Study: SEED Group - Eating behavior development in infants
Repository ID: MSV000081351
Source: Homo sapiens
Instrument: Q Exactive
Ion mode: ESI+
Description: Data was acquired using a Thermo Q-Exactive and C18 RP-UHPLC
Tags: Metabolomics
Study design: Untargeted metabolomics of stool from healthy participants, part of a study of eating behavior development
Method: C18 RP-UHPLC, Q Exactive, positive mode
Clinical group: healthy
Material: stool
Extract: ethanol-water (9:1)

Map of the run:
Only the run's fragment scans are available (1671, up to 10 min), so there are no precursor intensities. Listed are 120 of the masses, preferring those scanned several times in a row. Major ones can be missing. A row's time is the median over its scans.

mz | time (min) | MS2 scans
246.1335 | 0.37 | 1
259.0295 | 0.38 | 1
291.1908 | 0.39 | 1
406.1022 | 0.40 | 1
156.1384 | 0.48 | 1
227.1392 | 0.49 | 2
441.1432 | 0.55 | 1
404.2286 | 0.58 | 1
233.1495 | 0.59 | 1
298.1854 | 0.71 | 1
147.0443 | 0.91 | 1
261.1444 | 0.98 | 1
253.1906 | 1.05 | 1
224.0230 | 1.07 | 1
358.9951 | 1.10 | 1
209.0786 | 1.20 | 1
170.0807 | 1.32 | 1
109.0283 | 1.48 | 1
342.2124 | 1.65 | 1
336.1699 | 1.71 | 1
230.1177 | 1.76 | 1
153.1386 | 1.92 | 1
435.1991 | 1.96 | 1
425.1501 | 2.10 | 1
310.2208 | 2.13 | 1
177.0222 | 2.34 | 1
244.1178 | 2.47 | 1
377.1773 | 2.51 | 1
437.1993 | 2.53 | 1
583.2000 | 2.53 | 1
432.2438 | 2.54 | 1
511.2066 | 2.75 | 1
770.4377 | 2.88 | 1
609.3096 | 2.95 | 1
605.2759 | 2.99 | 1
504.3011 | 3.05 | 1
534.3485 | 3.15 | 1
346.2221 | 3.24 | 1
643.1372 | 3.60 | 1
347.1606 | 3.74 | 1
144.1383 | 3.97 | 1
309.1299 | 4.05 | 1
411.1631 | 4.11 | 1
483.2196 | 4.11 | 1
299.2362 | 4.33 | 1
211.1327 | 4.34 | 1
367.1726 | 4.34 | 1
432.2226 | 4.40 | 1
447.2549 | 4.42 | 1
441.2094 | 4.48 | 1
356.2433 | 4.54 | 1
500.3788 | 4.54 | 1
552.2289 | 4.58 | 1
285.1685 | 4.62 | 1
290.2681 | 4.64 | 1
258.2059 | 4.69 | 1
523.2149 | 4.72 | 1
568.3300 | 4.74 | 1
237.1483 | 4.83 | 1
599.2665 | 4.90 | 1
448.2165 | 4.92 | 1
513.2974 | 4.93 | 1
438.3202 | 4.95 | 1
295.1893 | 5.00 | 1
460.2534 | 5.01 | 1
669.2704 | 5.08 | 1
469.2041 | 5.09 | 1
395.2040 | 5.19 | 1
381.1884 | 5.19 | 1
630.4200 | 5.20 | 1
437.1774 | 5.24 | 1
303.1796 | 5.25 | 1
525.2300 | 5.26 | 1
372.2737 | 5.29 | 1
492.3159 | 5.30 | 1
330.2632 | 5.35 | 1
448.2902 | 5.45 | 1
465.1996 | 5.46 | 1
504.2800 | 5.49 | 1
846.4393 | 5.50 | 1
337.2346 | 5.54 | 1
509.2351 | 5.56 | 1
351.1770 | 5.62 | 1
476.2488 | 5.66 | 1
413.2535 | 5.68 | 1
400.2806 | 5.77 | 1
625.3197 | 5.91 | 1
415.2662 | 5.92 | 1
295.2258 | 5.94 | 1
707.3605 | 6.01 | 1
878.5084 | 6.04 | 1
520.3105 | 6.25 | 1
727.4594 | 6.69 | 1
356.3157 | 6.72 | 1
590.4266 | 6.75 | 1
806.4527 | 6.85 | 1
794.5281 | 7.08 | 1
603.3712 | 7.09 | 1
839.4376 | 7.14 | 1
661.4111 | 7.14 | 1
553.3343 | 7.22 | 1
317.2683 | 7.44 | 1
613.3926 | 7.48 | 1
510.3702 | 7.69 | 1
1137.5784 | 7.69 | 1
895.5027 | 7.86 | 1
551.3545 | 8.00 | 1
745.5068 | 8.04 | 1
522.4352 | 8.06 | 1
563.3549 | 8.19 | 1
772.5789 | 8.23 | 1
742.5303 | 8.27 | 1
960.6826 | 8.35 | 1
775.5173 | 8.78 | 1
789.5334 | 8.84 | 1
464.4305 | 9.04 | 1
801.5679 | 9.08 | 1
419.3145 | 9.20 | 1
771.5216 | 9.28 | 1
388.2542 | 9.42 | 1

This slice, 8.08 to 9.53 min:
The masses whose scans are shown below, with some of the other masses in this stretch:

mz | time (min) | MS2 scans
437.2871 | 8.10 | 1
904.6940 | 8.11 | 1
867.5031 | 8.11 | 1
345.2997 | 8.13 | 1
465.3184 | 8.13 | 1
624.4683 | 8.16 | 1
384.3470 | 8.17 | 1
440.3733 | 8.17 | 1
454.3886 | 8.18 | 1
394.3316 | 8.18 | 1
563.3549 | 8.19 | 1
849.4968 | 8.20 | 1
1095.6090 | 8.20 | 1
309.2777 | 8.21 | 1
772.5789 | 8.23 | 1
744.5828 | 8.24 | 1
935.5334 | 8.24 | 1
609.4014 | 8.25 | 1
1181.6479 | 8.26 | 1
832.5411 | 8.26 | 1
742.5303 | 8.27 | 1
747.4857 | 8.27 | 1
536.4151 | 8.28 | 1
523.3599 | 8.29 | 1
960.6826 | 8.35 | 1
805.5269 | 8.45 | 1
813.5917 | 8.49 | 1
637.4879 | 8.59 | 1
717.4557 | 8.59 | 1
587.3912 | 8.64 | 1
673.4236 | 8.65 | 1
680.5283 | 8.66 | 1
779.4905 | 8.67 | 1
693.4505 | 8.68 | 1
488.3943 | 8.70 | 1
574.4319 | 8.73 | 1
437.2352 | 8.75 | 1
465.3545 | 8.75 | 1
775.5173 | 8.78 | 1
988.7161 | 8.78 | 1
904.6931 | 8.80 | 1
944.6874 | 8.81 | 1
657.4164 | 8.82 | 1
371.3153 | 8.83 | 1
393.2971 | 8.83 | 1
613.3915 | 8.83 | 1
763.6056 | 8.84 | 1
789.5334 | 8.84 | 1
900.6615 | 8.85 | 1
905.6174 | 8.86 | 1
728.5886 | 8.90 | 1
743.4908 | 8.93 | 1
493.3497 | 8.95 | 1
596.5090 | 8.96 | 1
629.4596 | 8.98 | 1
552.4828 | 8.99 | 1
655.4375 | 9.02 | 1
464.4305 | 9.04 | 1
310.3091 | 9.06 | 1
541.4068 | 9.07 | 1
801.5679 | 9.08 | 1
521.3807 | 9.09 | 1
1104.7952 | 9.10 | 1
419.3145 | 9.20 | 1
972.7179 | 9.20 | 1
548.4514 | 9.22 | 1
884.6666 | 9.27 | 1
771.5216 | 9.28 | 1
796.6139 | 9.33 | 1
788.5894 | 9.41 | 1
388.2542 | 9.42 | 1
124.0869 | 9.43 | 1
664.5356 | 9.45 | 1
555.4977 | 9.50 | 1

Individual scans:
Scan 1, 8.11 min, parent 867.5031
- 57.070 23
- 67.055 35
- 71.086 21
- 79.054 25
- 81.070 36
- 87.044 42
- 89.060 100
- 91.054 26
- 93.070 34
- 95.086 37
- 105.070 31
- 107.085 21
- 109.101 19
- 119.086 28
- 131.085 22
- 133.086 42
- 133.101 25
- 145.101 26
Small ions: 145.101 C11H13+, 131.085 C10H11+, 119.086 C9H11+, 109.101 C8H13+, 107.085 C8H11+, 105.070 C8H9+, 95.086 C7H11+, 93.070 C7H9+, 91.054 C7H7+, 89.060 C4H9O2+, 87.044 C4H7O2+, 81.070 C6H9+, 79.054 C6H7+, 71.086 C5H11+, 67.055 C5H7+, 57.070 C4H9+. Often a marker: 91.054 (benzyl or tropylium), 89.060 (polyethylene glycol unit); isomers are possible. Formula: undetermined. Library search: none.

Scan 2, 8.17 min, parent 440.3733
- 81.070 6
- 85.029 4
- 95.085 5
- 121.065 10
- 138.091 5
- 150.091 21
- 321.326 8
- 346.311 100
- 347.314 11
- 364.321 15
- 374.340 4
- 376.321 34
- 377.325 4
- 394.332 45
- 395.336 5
Composition C26H50NO4+; not identified further. Estimated probability 0.98.
Peak assignments:
394.332 C24H44NO3+ loss of C2H6O
376.321 C24H42NO2+
364.321 C23H42NO2+ loss of C3H8O2
346.311 C23H40NO+
150.091 C9H12NO+
138.091 C8H12NO+
121.065 C8H9O+
95.085 C7H11+
85.029 C4H5O2+
81.070 C6H9+

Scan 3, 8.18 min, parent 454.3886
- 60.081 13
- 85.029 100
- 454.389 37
Lipid: CAR 20:1 (C27H51NO4, [M+H]+). The chain is known only by its carbons and double bonds.
Peak assignments:
454.389 precursor
85.029 C4H5O2+
60.081 C3H10N+

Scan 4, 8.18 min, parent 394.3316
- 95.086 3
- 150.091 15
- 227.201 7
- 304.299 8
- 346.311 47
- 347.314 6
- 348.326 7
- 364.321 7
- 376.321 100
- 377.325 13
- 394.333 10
Composition C24H44NO3+; not identified further. Estimated probability 0.99.
Peak assignments:
394.333 precursor
376.321 C24H42NO2+ loss of H2O
364.321 C23H42NO2+ loss of CH2O
348.326 C23H42NO+ loss of CH2O2
346.311 C23H40NO+ loss of CH4O2
304.299 C21H38N+ loss of C3H6O3
227.201 C14H27O2+
150.091 C9H12NO+

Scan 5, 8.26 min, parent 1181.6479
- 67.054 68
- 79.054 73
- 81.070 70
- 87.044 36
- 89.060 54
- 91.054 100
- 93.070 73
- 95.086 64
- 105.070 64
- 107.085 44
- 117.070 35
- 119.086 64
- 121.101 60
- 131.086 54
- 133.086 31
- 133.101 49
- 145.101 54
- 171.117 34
Small ions: 171.117 C13H15+, 145.101 C11H13+, 131.086 C10H11+, 121.101 C9H13+, 119.086 C9H11+, 117.070 C9H9+, 107.085 C8H11+, 105.070 C8H9+, 95.086 C7H11+, 93.070 C7H9+, 91.054 C7H7+, 89.060 C4H9O2+, 87.044 C4H7O2+, 81.070 C6H9+, 79.054 C6H7+, 67.054 C5H7+. Often a marker: 91.054 (benzyl or tropylium), 89.060 (polyethylene glycol unit); isomers are possible. Formula: undetermined. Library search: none.

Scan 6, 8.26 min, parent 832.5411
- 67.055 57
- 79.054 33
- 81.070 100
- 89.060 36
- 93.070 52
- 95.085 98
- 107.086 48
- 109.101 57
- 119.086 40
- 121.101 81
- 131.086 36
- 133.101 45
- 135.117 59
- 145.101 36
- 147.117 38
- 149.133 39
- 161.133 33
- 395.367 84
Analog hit: 26-(Hexopyranosyloxy)-1,21-dihydroxy-9,19-cyclolanost-24-en-3-yl hexopyranoside | CC(=CCCC(CO)C1CCC2(C)C3CCC4C(C)(C)C(OC5OC(CO)C(O)C(O)C5O)CC(O)C45CC35CCC12C)COC1OC(CO)C(O)C(O)C1O | [M+NH4]+ | delta +16.0313 | +CH4. So [M+NH4]+ of C43H74O14. The scaffold is a hypothesis.
Peak assignments:
161.133 C12H17+
149.133 C11H17+
147.117 C11H15+
145.101 C11H13+
135.117 C10H15+
131.086 C10H11+
121.101 C9H13+
119.086 C9H11+
109.101 C8H13+
107.086 C8H11+
95.085 C7H11+
93.070 C7H9+
81.070 C6H9+
79.054 C6H7+
67.055 C5H7+

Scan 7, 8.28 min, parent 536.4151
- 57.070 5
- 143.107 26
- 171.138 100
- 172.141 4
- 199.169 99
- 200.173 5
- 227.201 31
Composition C28H58NO8+; not identified further. Estimated probability 0.99.
Peak assignments:
227.201 C14H27O2+
199.169 C12H23O2+
171.138 C10H19O2+
143.107 C8H15O2+
57.070 C4H9+

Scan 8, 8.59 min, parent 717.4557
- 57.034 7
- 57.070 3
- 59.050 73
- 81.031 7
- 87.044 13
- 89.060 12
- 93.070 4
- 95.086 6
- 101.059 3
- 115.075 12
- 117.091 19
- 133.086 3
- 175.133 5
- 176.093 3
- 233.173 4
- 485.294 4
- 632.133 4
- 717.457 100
Small ions: 117.091 C6H13O2+, 115.075 C6H11O2+, 95.086 C7H11+, 93.070 C7H9+, 89.060 C4H9O2+, 87.044 C4H7O2+, 59.050 C3H7O+, 57.034 C3H5O+. Often a marker: 89.060 (polyethylene glycol unit); isomers are possible. Formula: undetermined. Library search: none.

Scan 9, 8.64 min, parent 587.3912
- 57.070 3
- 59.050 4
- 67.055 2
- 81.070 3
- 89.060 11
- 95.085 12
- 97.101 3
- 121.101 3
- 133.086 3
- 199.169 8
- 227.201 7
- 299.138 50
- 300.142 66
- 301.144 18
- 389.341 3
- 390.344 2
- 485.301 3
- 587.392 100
Small ions: 95.085 C7H11+, 89.060 C4H9O2+, 59.050 C3H7O+. Often a marker: 89.060 (polyethylene glycol unit); isomers are possible. Formula: undetermined. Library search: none.

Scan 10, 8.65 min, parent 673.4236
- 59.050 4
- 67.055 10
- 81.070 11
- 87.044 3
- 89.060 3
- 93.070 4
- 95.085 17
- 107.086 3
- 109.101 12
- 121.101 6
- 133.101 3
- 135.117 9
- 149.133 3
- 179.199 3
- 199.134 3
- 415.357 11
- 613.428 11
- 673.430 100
Small ions: 149.133 C11H17+, 135.117 C10H15+, 121.101 C9H13+, 109.101 C8H13+, 107.086 C8H11+, 95.085 C7H11+, 93.070 C7H9+, 89.060 C4H9O2+, 87.044 C4H7O2+, 81.070 C6H9+, 67.055 C5H7+, 59.050 C3H7O+. Often a marker: 89.060 (polyethylene glycol unit); isomers are possible. Formula: undetermined. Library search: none.

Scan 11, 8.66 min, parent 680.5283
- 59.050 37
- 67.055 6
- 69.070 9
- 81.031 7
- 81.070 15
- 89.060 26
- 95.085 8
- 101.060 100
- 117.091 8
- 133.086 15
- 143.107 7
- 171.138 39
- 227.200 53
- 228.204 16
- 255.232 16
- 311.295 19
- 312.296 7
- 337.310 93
Ion C36H74NO10+, likely [M+NH4]+ of C36H70O10; structure open. This scan alone may not settle the call. Estimated probability 0.73.
Possible structures for C36H70O10 [M+NH4]+ (probability):
CCCCCCCCC=CCCCCCCCCCC(=O)OCCOCCOCCOCCOCCOCCOCCOCCO (in silico) (12%)
CC(=CC(=O)OCCOCCOCCOCCOCCOCCOCCOCCO)CCCC(C)CCCC(C)CCCC(C)C (in silico) (3%)
not listed (85%)
Peak assignments:
337.310 C22H41O2+
311.295 C20H39O2+
255.232 C16H31O2+
227.200 C14H27O2+
171.138 C10H19O2+
143.107 C8H15O2+
117.091 C6H13O2+
101.060 C5H9O2+
95.085 C7H11+
81.070 C6H9+
69.070 C5H9+
67.055 C5H7+
59.050 C3H7O+

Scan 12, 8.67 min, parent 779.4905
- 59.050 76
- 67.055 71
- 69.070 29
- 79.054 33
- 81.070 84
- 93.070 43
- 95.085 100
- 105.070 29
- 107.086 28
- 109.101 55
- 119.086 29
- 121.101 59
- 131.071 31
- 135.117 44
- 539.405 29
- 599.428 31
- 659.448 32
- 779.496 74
Precursor loses C6H12O6 to 599.428. Small ions: 135.117 C10H15+, 131.071 C6H11O3+, 121.101 C9H13+, 119.086 C9H11+, 109.101 C8H13+, 107.086 C8H11+, 105.070 C8H9+, 95.085 C7H11+, 93.070 C7H9+, 81.070 C6H9+, 79.054 C6H7+, 69.070 C5H9+, 67.055 C5H7+, 59.050 C3H7O+. Formula: undetermined. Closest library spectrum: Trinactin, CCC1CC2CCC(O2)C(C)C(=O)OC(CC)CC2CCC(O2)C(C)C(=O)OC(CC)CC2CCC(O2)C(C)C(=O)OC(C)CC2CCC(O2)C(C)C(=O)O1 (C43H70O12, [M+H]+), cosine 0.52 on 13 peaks; too weak to name it.

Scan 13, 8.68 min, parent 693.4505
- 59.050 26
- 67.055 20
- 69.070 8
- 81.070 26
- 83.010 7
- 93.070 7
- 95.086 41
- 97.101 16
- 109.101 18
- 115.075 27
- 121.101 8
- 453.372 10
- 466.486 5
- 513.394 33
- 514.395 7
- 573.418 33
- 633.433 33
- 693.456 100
Tentative composition C37H66NaO10+. This scan alone may not settle the call. Estimated probability 0.62.
Peak assignments:
693.456 precursor
633.433 C35H62NaO8+ loss of C2H4O2
573.418 C35H57O6+
453.372 C29H50NaO2+
121.101 C9H13+
115.075 C6H11O2+
109.101 C8H13+
97.101 C7H13+
95.086 C7H11+
93.070 C7H9+
83.010 C2H4NaO2+
81.070 C6H9+
69.070 C5H9+
67.055 C5H7+
59.050 C3H7O+

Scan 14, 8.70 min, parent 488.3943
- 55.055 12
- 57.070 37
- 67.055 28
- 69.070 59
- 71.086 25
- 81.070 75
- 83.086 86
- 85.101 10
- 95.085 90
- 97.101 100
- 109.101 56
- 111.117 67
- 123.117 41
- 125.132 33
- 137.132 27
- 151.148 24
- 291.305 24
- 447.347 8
Ion C27H54NO6+, likely [M+NH4]+ of C27H50O6; structure open. Estimated probability 0.98.
Peak assignments:
291.305 C21H39+
151.148 C11H19+
137.132 C10H17+
125.132 C9H17+
123.117 C9H15+
111.117 C8H15+
109.101 C8H13+
97.101 C7H13+
95.085 C7H11+
85.101 C6H13+
83.086 C6H11+
81.070 C6H9+
71.086 C5H11+
69.070 C5H9+
67.055 C5H7+
57.070 C4H9+
55.055 C4H7+

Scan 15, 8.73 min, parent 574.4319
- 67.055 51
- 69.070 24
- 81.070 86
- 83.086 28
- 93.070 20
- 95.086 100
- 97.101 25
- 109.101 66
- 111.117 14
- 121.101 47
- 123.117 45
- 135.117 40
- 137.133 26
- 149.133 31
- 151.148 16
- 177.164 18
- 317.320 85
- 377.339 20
Ion C31H60NO8+, likely [M+NH4]+ of C31H56O8; structure open. Estimated probability 0.99.
Peak assignments:
317.320 C23H41+
177.164 C13H21+
151.148 C11H19+
149.133 C11H17+
137.133 C10H17+
135.117 C10H15+
123.117 C9H15+
121.101 C9H13+
111.117 C8H15+
109.101 C8H13+
97.101 C7H13+
95.086 C7H11+
93.070 C7H9+
83.086 C6H11+
81.070 C6H9+
69.070 C5H9+
67.055 C5H7+

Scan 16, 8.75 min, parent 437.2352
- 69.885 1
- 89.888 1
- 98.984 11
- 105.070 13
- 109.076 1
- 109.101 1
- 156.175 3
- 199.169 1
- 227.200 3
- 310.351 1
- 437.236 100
Likely Nonaethylene glycol, OCCOCCOCCOCCOCCOCCOCCOCCOCCO (C18H38O10, [M+Na]+). Estimated probability 0.80. Likely class: Organooxygen compounds. This ion alone may not settle the call.
Peak assignments:
437.236 precursor
227.200 C14H27O2+
199.169 C12H23O2+
109.101 C8H13+
105.070 C8H9+

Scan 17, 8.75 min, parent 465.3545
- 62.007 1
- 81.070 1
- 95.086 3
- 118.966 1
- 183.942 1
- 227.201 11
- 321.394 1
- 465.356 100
Small ions: 95.086 C7H11+, 81.070 C6H9+. Formula: undetermined. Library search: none.

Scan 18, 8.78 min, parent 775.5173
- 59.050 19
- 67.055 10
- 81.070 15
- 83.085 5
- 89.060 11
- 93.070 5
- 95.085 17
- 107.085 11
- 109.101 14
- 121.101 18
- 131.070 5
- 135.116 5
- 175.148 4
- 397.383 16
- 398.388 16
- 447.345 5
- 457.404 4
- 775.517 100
Small ions: 135.116 C10H15+, 121.101 C9H13+, 109.101 C8H13+, 107.085 C8H11+, 95.085 C7H11+, 93.070 C7H9+, 89.060 C4H9O2+, 83.085 C6H11+, 81.070 C6H9+, 67.055 C5H7+, 59.050 C3H7O+. Often a marker: 89.060 (polyethylene glycol unit); isomers are possible. Formula: undetermined. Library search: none.

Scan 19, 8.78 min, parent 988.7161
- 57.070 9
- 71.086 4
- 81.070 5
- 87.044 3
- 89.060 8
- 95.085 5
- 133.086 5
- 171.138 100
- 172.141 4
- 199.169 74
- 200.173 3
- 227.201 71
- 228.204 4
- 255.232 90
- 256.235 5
Tentative composition C50H102NO17+. Estimated probability 0.68.
Possible structures for C50H98O17 [M+NH4]+ (probability):
CCCCCCCCCCCCCC(=O)OCCOCCOCCOCCOCCOCCOCCOCCOCCOCCOCCOCCOCCOCCOC(=O)CCCCCCC (in silico) (17%)
not listed (83%)
Peak assignments:
255.232 C16H31O2+
227.201 C14H27O2+
199.169 C12H23O2+
171.138 C10H19O2+
95.085 C7H11+
89.060 C4H9O2+
81.070 C6H9+
71.086 C5H11+
57.070 C4H9+

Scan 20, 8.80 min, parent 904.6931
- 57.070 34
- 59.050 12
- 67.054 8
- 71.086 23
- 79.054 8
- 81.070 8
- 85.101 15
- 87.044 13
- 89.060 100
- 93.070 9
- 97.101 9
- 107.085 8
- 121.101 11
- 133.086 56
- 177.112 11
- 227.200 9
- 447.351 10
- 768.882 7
Tentatively CCCCCCCCCCCCCCCCCCOCCOCCOCCOCCOCCOCCOCCOCCOCCOCCOCCOCCOCCOCCO or a related isomer (C46H94O15, [M+NH4]+). Estimated probability 0.62.
Peak assignments:
227.200 C14H27O2+
177.112 C8H17O4+
121.101 C9H13+
107.085 C8H11+
97.101 C7H13+
93.070 C7H9+
89.060 C4H9O2+
87.044 C4H7O2+
85.101 C6H13+
81.070 C6H9+
79.054 C6H7+
71.086 C5H11+
67.054 C5H7+
59.050 C3H7O+
57.070 C4H9+

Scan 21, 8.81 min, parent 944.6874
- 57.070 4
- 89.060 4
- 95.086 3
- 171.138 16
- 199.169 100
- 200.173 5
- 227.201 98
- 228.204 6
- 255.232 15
Ion C48H98NO16+, likely [M+NH4]+ of C48H94O16; structure open. Estimated probability 0.88.
Possible structures for C48H94O16 [M+NH4]+ (probability):
CCCCCCCCCCCCCC(=O)OCCOCCOCCOCCOCCOCCOCCOCCOCCOCCOCCOCCOCCOC(=O)CCCCCCC (in silico) (11%)
CCCCCCCCCCCC(=O)OCCOCCOCCOCCOCCOCCOCCOCCOCCOCCOCCOCCOCCOC(=O)CCCCCCCCC (in silico) (10%)
not listed (79%)
Peak assignments:
255.232 C16H31O2+
227.201 C14H27O2+
199.169 C12H23O2+
171.138 C10H19O2+
57.070 C4H9+

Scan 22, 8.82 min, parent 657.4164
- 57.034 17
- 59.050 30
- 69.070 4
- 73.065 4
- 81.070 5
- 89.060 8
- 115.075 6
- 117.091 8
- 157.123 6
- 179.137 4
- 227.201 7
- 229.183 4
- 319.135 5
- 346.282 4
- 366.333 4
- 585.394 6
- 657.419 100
Small ions: 157.123 C9H17O2+, 117.091 C6H13O2+, 115.075 C6H11O2+, 89.060 C4H9O2+, 81.070 C6H9+, 73.065 C4H9O+, 69.070 C5H9+, 59.050 C3H7O+, 57.034 C3H5O+. Often a marker: 89.060 (polyethylene glycol unit); isomers are possible. Formula: undetermined. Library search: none.

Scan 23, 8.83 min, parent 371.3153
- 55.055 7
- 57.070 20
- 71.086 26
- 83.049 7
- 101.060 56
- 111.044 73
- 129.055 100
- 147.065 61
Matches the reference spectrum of Di(2-ethylhexyl) adipate. Formula C22H42O4, ion [M+H]+, structure CCCCC(CC)COC(=O)CCCCC(=O)OCC(CC)CCCC.
Peak assignments:
147.065 C6H11O4+
129.055 C6H9O3+
111.044 C6H7O2+
101.060 C5H9O2+
83.049 C5H7O+
71.086 C5H11+
57.070 C4H9+
55.055 C4H7+

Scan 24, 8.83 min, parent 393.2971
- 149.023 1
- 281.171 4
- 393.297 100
Appears at about the same time as scan 23, and together they fit one molecule, C22H42O4, as [M+H]+ there and [M+Na]+ here. Likely Di(2-ethylhexyl) adipate, CCCCC(CC)COC(=O)CCCCC(=O)OCC(CC)CCCC or a close isomer (C22H42O4, [M+Na]+). Estimated probability 0.77.
Possible structures for C22H42O4 [M+Na]+ (probability):
Di(2-ethylhexyl) adipate, CCCCC(CC)COC(=O)CCCCC(=O)OCC(CC)CCCC (48%)
Dioctyl adipate, CCCCCCCCOC(=O)CCCCC(=O)OCCCCCCCC (23%)
bis(6-methylheptyl) hexanedioate, CC(C)CCCCCOC(=O)CCCCC(=O)OCCCCCC(C)C (7%)
not listed (22%)
Peak assignments:
393.297 precursor
281.171 C14H26NaO4+

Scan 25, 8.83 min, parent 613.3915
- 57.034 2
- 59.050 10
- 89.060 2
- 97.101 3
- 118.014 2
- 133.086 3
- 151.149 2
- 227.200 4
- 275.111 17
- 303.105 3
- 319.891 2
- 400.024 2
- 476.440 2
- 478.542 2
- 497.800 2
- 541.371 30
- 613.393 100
Ion C31H58NaO10+, likely [M+Na]+ of C31H58O10; structure open. Estimated probability 0.71.
Peak assignments:
613.393 precursor
303.105 C11H20NaO8+
275.111 C10H20NaO7+
227.200 C14H27O2+
151.149 C11H19+
97.101 C7H13+
89.060 C4H9O2+
59.050 C3H7O+
57.034 C3H5O+

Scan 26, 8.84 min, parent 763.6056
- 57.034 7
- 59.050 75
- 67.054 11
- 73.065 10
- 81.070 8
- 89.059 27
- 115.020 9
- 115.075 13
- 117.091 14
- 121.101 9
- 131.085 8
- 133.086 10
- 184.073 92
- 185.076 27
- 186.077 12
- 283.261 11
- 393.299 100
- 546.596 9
Appears at about the same time as scan 23, and together they fit one molecule, C22H42O4, as [M+H]+ there and [2M+Na]+ here. Without that clue: Small ions: 131.085 C10H11+, 121.101 C9H13+, 117.091 C6H13O2+, 89.059 C4H9O2+, 81.070 C6H9+, 73.065 C4H9O+, 67.054 C5H7+, 59.050 C3H7O+, 57.034 C3H5O+. Often a marker: 89.059 (polyethylene glycol unit); isomers are possible. Formula: undetermined. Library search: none.

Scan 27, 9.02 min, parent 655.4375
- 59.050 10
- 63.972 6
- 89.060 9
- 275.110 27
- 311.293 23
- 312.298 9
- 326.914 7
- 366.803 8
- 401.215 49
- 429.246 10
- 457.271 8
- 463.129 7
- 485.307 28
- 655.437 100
Small ions: 89.060 C4H9O2+, 59.050 C3H7O+. Often a marker: 89.060 (polyethylene glycol unit); isomers are possible. Formula: undetermined. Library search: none.

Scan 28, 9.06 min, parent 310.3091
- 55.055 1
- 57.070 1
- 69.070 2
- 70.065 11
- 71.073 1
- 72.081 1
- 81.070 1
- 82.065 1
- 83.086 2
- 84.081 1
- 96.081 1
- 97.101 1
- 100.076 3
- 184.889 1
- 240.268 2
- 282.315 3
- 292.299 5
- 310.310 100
Tentative composition C20H40NO+. Estimated probability 0.76.
Peak assignments:
310.310 precursor
292.299 C20H38N+ loss of H2O
282.315 C19H40N+ loss of CO
240.268 C16H34N+ loss of C4H6O
100.076 C5H10NO+
97.101 C7H13+
96.081 C6H10N+
84.081 C5H10N+
83.086 C6H11+
82.065 C5H8N+
81.070 C6H9+
72.081 C4H10N+
70.065 C4H8N+
69.070 C5H9+
57.070 C4H9+
55.055 C4H7+

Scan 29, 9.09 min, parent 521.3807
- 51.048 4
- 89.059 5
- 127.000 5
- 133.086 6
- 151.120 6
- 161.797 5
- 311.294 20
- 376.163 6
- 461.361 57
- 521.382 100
Ion C29H54NaO6+, likely [M+Na]+ of C29H54O6; structure open. Estimated probability 0.93.
Peak assignments:
521.382 precursor
311.294 C20H39O2+
127.000 C3H4NaO4+

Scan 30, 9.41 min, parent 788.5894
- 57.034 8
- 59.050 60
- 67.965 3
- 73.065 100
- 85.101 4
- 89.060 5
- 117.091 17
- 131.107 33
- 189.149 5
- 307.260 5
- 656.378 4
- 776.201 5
Small ions: 131.107 C7H15O2+, 73.065 C4H9O+, 59.050 C3H7O+, 57.034 C3H5O+. Formula: undetermined. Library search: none.

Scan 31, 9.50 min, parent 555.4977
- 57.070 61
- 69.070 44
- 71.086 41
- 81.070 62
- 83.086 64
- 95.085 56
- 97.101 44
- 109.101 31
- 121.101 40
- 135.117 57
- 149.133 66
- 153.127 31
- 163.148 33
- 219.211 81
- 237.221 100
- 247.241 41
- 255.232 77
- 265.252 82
Ion C34H67O5+, likely [M+H]+ of C34H66O5; structure open. Estimated probability 0.94.
Peak assignments:
265.252 C18H33O+
255.232 C16H31O2+
247.241 C18H31+
237.221 C16H29O+
219.211 C16H27+
163.148 C12H19+
153.127 C10H17O+
149.133 C11H17+
135.117 C10H15+
121.101 C9H13+
109.101 C8H13+
97.101 C7H13+
95.085 C7H11+
83.086 C6H11+
81.070 C6H9+
71.086 C5H11+
69.070 C5H9+
57.070 C4H9+

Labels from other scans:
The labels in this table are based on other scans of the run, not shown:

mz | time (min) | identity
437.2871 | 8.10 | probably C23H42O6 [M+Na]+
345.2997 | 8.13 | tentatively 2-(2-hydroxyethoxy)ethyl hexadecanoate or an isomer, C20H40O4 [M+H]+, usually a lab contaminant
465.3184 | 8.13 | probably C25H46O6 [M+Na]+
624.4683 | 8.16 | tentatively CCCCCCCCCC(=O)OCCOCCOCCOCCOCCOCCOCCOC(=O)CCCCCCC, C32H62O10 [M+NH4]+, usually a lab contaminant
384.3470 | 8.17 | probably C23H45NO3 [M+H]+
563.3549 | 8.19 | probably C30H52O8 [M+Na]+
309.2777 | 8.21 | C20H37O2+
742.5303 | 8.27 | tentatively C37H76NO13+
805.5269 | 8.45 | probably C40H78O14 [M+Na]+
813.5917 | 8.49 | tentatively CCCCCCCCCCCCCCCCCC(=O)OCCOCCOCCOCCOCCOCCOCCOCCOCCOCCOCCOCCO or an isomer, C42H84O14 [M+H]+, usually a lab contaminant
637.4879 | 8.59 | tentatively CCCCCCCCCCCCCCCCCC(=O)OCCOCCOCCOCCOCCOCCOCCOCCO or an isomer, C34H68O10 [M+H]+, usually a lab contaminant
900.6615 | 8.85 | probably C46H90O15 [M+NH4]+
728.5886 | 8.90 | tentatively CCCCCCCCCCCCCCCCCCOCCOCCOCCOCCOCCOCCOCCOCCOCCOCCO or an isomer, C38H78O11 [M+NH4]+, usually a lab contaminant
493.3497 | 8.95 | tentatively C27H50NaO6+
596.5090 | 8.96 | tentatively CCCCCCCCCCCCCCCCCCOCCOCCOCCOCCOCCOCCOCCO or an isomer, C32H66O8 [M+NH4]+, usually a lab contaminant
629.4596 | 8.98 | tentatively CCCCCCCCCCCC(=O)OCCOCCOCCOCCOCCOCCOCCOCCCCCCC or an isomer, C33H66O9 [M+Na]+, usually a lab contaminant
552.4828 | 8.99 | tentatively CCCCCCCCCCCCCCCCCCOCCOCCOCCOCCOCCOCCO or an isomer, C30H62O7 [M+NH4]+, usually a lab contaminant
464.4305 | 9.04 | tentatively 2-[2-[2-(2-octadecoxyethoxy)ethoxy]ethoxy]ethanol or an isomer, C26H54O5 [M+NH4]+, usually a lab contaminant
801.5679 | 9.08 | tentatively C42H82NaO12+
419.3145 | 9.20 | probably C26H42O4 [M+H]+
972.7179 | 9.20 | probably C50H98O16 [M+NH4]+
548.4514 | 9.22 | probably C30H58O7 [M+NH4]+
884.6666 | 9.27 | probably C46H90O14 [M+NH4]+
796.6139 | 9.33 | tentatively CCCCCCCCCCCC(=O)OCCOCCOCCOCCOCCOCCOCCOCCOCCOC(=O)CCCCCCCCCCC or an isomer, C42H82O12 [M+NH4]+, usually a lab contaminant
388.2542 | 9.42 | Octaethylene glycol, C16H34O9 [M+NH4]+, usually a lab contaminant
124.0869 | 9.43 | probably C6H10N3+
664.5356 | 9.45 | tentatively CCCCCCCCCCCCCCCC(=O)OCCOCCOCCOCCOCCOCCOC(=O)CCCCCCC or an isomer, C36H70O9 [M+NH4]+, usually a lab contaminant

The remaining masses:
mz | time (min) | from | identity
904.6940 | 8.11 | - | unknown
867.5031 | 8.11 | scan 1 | unknown
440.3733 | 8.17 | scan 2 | C26H50NO4+
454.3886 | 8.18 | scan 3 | CAR 20:1, C27H51NO4 [M+H]+
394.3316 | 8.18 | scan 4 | C24H44NO3+
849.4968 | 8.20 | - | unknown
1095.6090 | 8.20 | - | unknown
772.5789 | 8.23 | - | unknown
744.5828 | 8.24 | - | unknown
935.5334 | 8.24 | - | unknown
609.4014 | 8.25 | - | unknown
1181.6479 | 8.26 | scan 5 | unknown
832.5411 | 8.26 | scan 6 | probably C43H74O14 [M+NH4]+
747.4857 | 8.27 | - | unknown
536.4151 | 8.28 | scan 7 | C28H58NO8+
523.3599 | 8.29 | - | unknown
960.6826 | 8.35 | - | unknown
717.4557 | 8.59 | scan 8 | unknown
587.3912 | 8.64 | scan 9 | unknown
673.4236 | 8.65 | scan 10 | unknown
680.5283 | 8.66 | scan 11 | probably C36H70O10 [M+NH4]+
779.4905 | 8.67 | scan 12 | unknown
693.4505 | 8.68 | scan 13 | tentatively C37H66NaO10+
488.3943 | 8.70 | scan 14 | probably C27H50O6 [M+NH4]+
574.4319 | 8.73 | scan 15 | probably C31H56O8 [M+NH4]+
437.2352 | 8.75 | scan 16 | likely Nonaethylene glycol, C18H38O10 [M+Na]+, usually a lab contaminant
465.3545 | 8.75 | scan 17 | unknown
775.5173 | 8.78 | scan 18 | unknown
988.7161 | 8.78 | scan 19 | tentatively C50H102NO17+
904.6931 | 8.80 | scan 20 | tentatively CCCCCCCCCCCCCCCCCCOCCOCCOCCOCCOCCOCCOCCOCCOCCOCCOCCOCCOCCOCCO or an isomer, C46H94O15 [M+NH4]+, usually a lab contaminant
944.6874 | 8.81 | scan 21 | probably C48H94O16 [M+NH4]+
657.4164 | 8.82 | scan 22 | unknown
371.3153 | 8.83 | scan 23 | putatively Di(2-ethylhexyl) adipate, C22H42O4 [M+H]+, usually a lab contaminant
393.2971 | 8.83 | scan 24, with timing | probably [M+Na]+ of the molecule that gives 371.3153 (putatively Di(2-ethylhexyl) adipate), usually a lab contaminant
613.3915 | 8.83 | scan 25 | probably C31H58O10 [M+Na]+
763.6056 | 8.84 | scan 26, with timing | probably [2M+Na]+ of the molecule that gives 371.3153 (putatively Di(2-ethylhexyl) adipate), usually a lab contaminant
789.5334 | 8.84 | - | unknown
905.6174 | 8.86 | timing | probably [M+Na]+ of the molecule that gives 900.6615 (C46H90O15)
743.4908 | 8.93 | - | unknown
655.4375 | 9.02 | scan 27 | unknown
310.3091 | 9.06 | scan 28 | tentatively C20H40NO+
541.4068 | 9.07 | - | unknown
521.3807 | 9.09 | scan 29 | probably C29H54O6 [M+Na]+
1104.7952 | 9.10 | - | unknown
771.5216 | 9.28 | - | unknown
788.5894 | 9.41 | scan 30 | unknown
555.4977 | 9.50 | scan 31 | probably C34H66O5 [M+H]+

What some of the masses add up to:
- At 8.83 min, 3 masses probably come from one molecule, putatively Di(2-ethylhexyl) adipate (C22H42O4), usually a lab contaminant: 371.3153 [M+H]+, 393.2971 [M+Na]+ and 763.6056 [2M+Na]+.
- At 8.85 min, 2 masses probably come from one molecule, C46H90O15: 900.6615 [M+NH4]+ and 905.6174 [M+Na]+.